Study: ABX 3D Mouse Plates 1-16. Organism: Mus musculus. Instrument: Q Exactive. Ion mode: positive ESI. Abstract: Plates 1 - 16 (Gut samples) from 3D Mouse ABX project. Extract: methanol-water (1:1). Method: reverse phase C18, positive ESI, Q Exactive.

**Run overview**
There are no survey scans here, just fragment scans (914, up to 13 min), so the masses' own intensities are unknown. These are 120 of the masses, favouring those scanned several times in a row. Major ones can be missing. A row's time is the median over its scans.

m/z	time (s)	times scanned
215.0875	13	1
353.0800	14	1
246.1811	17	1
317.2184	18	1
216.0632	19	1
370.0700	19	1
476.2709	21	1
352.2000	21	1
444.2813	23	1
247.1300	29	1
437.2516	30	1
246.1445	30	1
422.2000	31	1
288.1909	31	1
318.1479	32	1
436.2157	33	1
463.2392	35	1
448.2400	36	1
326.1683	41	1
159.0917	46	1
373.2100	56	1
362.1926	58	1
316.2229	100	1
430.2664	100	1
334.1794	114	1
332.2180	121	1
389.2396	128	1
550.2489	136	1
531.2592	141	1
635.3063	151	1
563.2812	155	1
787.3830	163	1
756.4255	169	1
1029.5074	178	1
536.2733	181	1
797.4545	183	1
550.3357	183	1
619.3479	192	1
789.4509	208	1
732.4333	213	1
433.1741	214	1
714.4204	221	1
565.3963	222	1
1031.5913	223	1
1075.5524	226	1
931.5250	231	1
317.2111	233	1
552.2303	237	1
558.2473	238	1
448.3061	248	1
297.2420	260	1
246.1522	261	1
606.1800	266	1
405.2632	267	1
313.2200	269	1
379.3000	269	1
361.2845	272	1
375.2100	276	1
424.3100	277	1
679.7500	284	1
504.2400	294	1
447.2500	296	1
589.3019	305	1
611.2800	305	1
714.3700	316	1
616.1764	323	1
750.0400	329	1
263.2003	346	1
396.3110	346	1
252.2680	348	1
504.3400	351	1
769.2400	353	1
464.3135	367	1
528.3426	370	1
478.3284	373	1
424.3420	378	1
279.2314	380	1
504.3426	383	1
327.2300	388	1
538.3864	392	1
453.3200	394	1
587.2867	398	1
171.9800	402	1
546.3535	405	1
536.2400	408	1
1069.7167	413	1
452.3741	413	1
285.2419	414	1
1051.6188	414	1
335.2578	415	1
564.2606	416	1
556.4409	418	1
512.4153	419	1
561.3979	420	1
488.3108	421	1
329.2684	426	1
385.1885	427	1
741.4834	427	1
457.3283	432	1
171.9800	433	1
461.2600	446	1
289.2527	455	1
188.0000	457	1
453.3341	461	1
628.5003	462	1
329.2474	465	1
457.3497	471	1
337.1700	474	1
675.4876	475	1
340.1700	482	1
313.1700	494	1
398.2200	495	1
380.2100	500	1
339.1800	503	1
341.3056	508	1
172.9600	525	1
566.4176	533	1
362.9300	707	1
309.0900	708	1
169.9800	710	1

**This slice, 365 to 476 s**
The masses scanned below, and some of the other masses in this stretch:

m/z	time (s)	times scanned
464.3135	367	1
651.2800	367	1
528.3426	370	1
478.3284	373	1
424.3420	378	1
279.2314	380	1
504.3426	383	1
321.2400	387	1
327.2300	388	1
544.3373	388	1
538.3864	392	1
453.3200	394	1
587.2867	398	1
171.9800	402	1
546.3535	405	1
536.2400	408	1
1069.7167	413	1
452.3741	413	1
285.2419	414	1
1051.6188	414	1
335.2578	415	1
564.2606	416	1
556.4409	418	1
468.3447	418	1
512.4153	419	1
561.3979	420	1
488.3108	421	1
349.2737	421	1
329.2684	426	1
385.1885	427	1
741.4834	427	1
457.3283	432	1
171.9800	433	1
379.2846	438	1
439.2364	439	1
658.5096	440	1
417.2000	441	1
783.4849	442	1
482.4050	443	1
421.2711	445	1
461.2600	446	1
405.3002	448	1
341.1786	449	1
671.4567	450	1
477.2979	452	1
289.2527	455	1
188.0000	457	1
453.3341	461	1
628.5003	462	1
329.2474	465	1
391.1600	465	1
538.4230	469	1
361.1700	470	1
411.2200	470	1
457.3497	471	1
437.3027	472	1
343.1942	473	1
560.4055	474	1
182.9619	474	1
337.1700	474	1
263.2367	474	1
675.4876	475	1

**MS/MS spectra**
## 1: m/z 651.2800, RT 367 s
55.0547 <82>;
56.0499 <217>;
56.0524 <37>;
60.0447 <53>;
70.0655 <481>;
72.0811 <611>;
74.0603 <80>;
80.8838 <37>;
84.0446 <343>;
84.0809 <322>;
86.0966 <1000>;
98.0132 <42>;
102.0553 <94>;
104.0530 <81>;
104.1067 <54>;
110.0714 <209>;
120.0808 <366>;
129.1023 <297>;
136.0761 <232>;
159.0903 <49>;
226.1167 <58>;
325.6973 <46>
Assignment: Small ions: 136.0761 C8H10NO+, 129.1023 C6H13N2O+, 120.0808 C8H10N+, 110.0714 C5H8N3+, 104.1067 C5H14NO+, 102.0553 C4H8NO2+, 86.0966 C5H12N+, 84.0809 C5H10N+, 84.0446 C4H6NO+, 74.0603 C3H8NO+, 72.0811 C4H10N+, 70.0655 C4H8N+, 60.0447 C2H6NO+, 56.0499 C3H6N+, 55.0547 C4H7+.

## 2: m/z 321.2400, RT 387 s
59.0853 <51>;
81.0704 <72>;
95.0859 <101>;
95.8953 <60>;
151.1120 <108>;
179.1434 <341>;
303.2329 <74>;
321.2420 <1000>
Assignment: Ion formula C18H34NaO3+; adduct and structure open. Another ion of the same compound would help confirm this.
Assigned peaks: 59.0853: C4H11+ | 81.0704: C6H9+ | 95.0859: C7H11+ | 151.1120: C10H15O+ | 179.1434: C12H19O+ | 321.2420: precursor

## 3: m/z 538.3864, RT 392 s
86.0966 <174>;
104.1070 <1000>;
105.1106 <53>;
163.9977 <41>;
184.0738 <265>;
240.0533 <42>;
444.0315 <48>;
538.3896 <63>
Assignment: Tentatively the lipid LPC 19:0 (C27H56NO7P, [M+H]+).
Assigned peaks: 86.0966: C5H12N+ | 104.1070: C5H14NO+ | 184.0738: C5H15NO4P+ | 538.3896: precursor

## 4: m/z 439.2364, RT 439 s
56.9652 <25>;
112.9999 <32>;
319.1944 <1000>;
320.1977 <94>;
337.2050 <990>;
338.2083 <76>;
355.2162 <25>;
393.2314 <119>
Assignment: Precursor loses CH2O2 to 393.2314. Candidate ion formulas, none certain: C20H41O6P2+ 0.10.

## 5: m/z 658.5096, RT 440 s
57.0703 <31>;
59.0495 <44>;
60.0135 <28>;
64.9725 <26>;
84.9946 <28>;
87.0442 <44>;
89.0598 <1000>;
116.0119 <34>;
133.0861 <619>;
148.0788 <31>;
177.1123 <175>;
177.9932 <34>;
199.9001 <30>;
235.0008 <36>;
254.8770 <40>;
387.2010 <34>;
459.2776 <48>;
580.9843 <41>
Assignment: Likely formula C33H68O11 ([M+NH4]+, ion C33H72NO11+). Likely class: Organooxygen compounds.
Possible structures for C33H68O11 [M+NH4]+ (probability): 23% C13-Alcohol-10-ethoxylate, CCCCCCCCCCCCCOCCOCCOCCOCCOCCOCCOCCOCCOCCOCCO | 20% CCCCCCCCCCCC(C)OCCOCCOCCOCCOCCOCCOCCOCCOCCOCCO | 5% CC(C)CCCCCCCCCCOCCOCCOCCOCCOCCOCCOCCOCCOCCOCCO | 52% other
Assigned peaks: 59.0495: C3H7O+ | 87.0442: C4H7O2+ | 89.0598: C4H9O2+ | 133.0861: C6H13O3+ | 177.1123: C8H17O4+

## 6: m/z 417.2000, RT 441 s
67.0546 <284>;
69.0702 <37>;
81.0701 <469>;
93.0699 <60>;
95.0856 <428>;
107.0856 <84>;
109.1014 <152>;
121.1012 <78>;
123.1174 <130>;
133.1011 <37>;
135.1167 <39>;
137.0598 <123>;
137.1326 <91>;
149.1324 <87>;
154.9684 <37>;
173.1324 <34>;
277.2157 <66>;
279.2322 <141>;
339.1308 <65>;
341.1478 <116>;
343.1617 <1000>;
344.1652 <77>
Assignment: Small ions: 149.1324 C11H17+, 137.1326 C10H17+, 123.1174 C9H15+, 121.1012 C9H13+, 109.1014 C8H13+, 107.0856 C8H11+, 95.0856 C7H11+, 93.0699 C7H9+, 81.0701 C6H9+, 67.0546 C5H7+.

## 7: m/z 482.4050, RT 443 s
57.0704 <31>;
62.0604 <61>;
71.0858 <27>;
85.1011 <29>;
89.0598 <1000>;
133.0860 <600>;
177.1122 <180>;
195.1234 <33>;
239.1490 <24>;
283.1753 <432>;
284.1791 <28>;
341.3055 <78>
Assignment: Likely formula C25H52O7 ([M+NH4]+, ion C25H56NO7+). Likely class: Organooxygen compounds.
Possible structures for C25H52O7 [M+NH4]+ (probability): 27% CCCCCCCCCCCCCOCCOCCOCCOCCOCCOCCO | 8% CCCCCCCCCCCC(C)OCCOCCOCCOCCOCCOCCO (in silico) | 65% other
Assigned peaks: 283.1753: C12H27O7+

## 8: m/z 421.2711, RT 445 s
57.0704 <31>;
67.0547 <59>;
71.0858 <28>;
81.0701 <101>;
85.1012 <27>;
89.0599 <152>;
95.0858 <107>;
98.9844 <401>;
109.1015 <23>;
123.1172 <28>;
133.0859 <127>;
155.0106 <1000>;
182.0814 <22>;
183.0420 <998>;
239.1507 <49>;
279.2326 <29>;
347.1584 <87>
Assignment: Best ion formula, uncertain: C21H42O6P+. A better scan would help confirm this.
Possible structures for C21H41O6P [M+H]+ (probability): 26% CPA(18:0/0:0), CCCCCCCCCCCCCCCCCC(=O)OCC1COP(=O)(O)O1 | 74% other
Assigned peaks: 67.0547: C5H7+ | 81.0701: C6H9+ | 95.0858: C7H11+ | 98.9844: H4O4P+ | 155.0106: C3H8O5P+ | 183.0420: C5H12O5P+

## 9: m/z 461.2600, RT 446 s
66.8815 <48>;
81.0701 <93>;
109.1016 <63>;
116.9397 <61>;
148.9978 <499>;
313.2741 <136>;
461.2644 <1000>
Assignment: Small ions: 109.1016 C8H13+, 81.0701 C6H9+.

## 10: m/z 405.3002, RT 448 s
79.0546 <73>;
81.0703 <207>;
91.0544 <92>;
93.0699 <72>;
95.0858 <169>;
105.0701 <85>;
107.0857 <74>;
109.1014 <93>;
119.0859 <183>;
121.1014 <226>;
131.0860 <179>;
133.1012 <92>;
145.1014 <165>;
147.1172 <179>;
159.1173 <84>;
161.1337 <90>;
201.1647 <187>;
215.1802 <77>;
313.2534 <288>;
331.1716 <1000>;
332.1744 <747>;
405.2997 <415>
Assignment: Ion formula C25H41O4+; adduct and structure open.
Assigned peaks: 79.0546: C6H7+ | 81.0703: C6H9+ | 91.0544: C7H7+ | 93.0699: C7H9+ | 95.0858: C7H11+ | 105.0701: C8H9+ | 107.0857: C8H11+ | 109.1014: C8H13+ | 119.0859: C9H11+ | 121.1014: C9H13+ | 131.0860: C10H11+ | 133.1012: C10H13+ | 145.1014: C11H13+ | 147.1172: C11H15+ | 159.1173: C12H15+ | 201.1647: C15H21+ | 215.1802: C16H23+ | 313.2534: C22H33O+ loss of C3H8O3 | 405.2997: precursor

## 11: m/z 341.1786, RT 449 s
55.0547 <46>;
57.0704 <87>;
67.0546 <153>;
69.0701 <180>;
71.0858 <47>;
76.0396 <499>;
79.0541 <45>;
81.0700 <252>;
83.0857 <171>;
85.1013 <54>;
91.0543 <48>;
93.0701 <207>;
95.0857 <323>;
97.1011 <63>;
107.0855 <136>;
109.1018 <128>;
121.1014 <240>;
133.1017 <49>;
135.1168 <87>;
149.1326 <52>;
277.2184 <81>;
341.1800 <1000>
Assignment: Small ions: 149.1326 C11H17+, 135.1168 C10H15+, 133.1017 C10H13+, 121.1014 C9H13+, 109.1018 C8H13+, 107.0855 C8H11+, 97.1011 C7H13+, 95.0857 C7H11+, 93.0701 C7H9+, 91.0543 C7H7+, 85.1013 C6H13+, 83.0857 C6H11+, 81.0700 C6H9+, 79.0541 C6H7+, 76.0396 C2H6NO2+, 71.0858 C5H11+, 69.0701 C5H9+, 67.0546 C5H7+, 57.0704 C4H9+, 55.0547 C4H7+.

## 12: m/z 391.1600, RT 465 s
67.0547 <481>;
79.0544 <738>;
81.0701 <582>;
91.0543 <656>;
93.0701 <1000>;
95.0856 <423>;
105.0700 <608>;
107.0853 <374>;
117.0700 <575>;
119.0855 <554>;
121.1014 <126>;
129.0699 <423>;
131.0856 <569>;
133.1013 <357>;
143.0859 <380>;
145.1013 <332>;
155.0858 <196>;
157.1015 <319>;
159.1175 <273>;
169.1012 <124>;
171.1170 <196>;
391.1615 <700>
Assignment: Formula C17H26O10 ([M+H]+), rings plus double bonds: 5. No structure assigned.
Assigned peaks: 67.0547: C5H7+ | 79.0544: C6H7+ | 81.0701: C6H9+ | 91.0543: C7H7+ | 93.0701: C7H9+ | 95.0856: C7H11+ | 105.0700: C8H9+ | 107.0853: C8H11+ | 117.0700: C9H9+ | 119.0855: C9H11+ | 121.1014: C9H13+ | 129.0699: C10H9+ | 131.0856: C10H11+ | 133.1013: C10H13+ | 143.0859: C11H11+ | 145.1013: C11H13+ | 155.0858: C12H11+ | 157.1015: C12H13+ | 159.1175: C12H15+ | 169.1012: C13H13+ | 171.1170: C13H15+ | 391.1615: precursor

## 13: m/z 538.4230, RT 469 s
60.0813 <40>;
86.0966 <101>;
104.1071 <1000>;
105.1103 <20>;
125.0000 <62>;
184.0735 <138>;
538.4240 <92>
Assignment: Likely formula C28H60NO6P ([M+H]+, ion C28H61NO6P+). Likely class: Glycerophospholipids.
Assigned peaks: 60.0813: C3H10N+ | 86.0966: C5H12N+ | 104.1071: C5H14NO+ | 125.0000: C2H6O4P+ | 184.0735: C5H15NO4P+ | 538.4240: precursor

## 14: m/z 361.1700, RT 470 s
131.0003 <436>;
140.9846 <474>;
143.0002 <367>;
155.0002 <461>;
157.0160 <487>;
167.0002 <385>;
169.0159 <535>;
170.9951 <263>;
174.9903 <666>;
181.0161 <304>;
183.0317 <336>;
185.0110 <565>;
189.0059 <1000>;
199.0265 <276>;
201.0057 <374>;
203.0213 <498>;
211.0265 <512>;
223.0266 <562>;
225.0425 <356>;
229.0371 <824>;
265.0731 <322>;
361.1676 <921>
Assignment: Reads as nickel adduct ion (NiC17H35O2S+).

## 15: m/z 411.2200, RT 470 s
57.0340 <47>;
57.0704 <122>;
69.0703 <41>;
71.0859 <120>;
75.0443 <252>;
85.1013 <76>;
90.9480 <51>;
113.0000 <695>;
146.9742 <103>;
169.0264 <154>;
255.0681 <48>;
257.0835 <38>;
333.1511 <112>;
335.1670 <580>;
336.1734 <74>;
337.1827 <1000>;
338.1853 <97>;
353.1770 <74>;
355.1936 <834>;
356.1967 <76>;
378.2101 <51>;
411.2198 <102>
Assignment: Small ions: 85.1013 C6H13+, 75.0443 C3H7O2+, 71.0859 C5H11+, 57.0704 C4H9+.

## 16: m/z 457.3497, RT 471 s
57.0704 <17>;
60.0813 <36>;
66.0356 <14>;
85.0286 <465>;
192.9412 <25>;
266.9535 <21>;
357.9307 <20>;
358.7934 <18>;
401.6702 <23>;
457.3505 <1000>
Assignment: Tentatively CCCCCCCCCCCCCCOCCOCCOCCOCCOCCO or a related isomer (C24H50O6, [M+Na]+). Likely class: Organooxygen compounds. Another ion of the same compound would help confirm this.
Assigned peaks: 85.0286: C4H5O2+ | 457.3505: precursor

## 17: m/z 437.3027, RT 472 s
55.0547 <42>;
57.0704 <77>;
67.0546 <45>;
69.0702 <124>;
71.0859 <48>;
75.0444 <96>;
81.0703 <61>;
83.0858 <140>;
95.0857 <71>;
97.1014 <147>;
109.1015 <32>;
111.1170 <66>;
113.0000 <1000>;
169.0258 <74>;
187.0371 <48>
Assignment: Likely formula C22H45O6P ([M+H]+, ion C22H46O6P+). Likely class: Glycerophospholipids.
Possible structures for C22H45O6P [M+H]+ (probability): 18% CCCCCCCCC=CCCCCCCCCOCC(O)COP(=O)(O)OC (in silico) | 82% other
Assigned peaks: 55.0547: C4H7+ | 57.0704: C4H9+ | 67.0546: C5H7+ | 69.0702: C5H9+ | 71.0859: C5H11+ | 75.0444: C3H7O2+ | 81.0703: C6H9+ | 83.0858: C6H11+ | 95.0857: C7H11+ | 97.1014: C7H13+ | 111.1170: C8H15+ | 113.0000: CH6O4P+ | 169.0258: C4H10O5P+ | 187.0371: C4H12O6P+

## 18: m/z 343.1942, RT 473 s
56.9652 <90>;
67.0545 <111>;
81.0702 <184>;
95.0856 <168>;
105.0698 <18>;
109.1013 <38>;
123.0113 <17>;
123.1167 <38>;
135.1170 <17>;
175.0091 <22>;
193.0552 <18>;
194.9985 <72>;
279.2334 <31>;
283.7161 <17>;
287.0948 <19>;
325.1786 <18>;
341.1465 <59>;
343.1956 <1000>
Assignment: Small ions: 135.1170 C10H15+, 123.1167 C9H15+, 109.1013 C8H13+, 105.0698 C8H9+, 95.0856 C7H11+, 81.0702 C6H9+, 67.0545 C5H7+.

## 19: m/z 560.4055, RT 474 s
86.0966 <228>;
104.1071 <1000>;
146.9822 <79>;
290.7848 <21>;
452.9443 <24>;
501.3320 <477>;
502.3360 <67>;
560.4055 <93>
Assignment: Elutes with scan 13, and together they fit one molecule, C28H60NO6P, as [M+H]+ there and [M+Na]+ here. Probably LPC O-20:0, C28H60NO6P, as [M+Na]+.
Assigned peaks: 86.0966: C5H12N+ | 104.1071: C5H14NO+ | 146.9822: C2H5NaO4P+ | 501.3320: C25H51NaO6P+ loss of C3H9N | 560.4055: precursor

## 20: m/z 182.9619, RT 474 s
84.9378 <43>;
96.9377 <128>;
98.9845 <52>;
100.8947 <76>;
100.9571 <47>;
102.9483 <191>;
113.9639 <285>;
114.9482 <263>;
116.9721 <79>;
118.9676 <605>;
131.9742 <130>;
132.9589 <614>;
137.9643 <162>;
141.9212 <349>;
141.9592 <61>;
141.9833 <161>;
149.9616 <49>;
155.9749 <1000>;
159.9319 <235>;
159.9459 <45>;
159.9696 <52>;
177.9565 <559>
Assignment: Likely inorganic or metal-containing ion.

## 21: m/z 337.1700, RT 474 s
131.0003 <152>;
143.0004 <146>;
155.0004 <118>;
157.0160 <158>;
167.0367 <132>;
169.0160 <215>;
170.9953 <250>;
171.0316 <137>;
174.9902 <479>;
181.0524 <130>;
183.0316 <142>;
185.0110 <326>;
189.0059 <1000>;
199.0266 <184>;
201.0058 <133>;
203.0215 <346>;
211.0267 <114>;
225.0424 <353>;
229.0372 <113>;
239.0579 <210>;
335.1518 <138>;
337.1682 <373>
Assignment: Reads as nickel adduct ion (NiC15H35O2S+).

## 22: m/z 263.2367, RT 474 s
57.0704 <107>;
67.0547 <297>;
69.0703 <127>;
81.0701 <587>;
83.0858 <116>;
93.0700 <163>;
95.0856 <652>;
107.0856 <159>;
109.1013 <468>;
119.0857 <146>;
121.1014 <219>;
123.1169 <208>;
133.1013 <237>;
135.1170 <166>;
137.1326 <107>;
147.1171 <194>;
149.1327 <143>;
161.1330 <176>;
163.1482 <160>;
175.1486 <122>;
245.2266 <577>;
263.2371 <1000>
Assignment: Ion formula C18H31O+; adduct and structure open.
Assigned peaks: 57.0704: C4H9+ | 67.0547: C5H7+ | 69.0703: C5H9+ | 81.0701: C6H9+ | 83.0858: C6H11+ | 93.0700: C7H9+ | 95.0856: C7H11+ | 107.0856: C8H11+ | 109.1013: C8H13+ | 119.0857: C9H11+ | 121.1014: C9H13+ | 123.1169: C9H15+ | 133.1013: C10H13+ | 135.1170: C10H15+ | 137.1326: C10H17+ | 147.1171: C11H15+ | 149.1327: C11H17+ | 161.1330: C12H17+ | 163.1482: C12H19+ | 175.1486: C13H19+ loss of C5H12O | 245.2266: C18H29+ loss of H2O | 263.2371: precursor

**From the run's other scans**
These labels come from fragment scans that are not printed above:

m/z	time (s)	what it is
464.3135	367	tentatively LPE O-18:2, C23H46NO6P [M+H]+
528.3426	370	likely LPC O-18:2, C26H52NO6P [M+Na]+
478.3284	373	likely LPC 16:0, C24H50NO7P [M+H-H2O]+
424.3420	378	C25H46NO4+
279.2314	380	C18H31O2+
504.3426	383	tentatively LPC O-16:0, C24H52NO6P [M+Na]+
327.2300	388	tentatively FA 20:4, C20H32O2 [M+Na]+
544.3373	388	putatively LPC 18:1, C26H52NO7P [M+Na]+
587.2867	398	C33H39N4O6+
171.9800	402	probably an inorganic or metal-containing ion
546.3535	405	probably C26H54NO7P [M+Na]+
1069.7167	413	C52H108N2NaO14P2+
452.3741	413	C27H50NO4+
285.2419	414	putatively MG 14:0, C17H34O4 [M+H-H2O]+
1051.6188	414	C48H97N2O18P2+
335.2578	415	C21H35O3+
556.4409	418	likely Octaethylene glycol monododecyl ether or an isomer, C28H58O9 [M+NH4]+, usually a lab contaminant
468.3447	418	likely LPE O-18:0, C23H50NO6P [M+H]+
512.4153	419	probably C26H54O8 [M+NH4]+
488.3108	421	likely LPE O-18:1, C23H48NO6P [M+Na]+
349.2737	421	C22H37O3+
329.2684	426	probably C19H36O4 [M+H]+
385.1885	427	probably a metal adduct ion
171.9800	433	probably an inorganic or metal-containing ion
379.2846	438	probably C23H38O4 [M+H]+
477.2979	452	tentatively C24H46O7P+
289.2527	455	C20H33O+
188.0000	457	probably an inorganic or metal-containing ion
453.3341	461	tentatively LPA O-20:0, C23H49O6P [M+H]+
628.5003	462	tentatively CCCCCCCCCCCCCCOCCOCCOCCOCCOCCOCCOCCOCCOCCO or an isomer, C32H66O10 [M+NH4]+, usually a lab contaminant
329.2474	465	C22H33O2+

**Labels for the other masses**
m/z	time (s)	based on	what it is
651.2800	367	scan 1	unknown
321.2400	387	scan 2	probably C18H34NaO3+
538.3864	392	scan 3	tentatively LPC 19:0, C27H56NO7P [M+H]+
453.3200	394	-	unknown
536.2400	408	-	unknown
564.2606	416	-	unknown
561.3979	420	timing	probably [M+Na]+ of the molecule that gives 556.4409 (likely Octaethylene glycol monododecyl ether or an isomer), usually a lab contaminant
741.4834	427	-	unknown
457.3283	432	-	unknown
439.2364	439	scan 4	unknown
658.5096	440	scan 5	probably C33H68O11 [M+NH4]+
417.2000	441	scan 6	unknown
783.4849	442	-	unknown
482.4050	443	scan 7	probably C25H52O7 [M+NH4]+
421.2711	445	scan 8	tentatively C21H42O6P+
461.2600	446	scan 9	unknown
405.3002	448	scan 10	C25H41O4+
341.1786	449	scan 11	unknown
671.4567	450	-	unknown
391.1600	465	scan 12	probably C17H26O10 [M+H]+
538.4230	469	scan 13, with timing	probably [M+H]+ of the molecule that gives 560.4055 (likely LPC O-20:0)
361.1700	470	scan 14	probably a nickel adduct ion
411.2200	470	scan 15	unknown
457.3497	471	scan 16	tentatively CCCCCCCCCCCCCCOCCOCCOCCOCCOCCO or an isomer, C24H50O6 [M+Na]+, usually a lab contaminant
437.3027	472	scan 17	probably C22H45O6P [M+H]+
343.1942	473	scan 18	unknown
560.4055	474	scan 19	likely LPC O-20:0, C28H60NO6P [M+Na]+
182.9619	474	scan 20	probably an inorganic or metal-containing ion
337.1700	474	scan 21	probably a nickel adduct ion
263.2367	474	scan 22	C18H31O+
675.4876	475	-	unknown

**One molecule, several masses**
- At 418 s, 2 masses probably come from one molecule, likely Octaethylene glycol monododecyl ether or an isomer (C28H58O9), usually a lab contaminant: 556.4409 [M+NH4]+ and 561.3979 [M+Na]+.
- At 474 s, 2 masses probably come from one molecule, likely LPC O-20:0 (C28H60NO6P): 560.4055 [M+Na]+ and 538.4230 [M+H]+.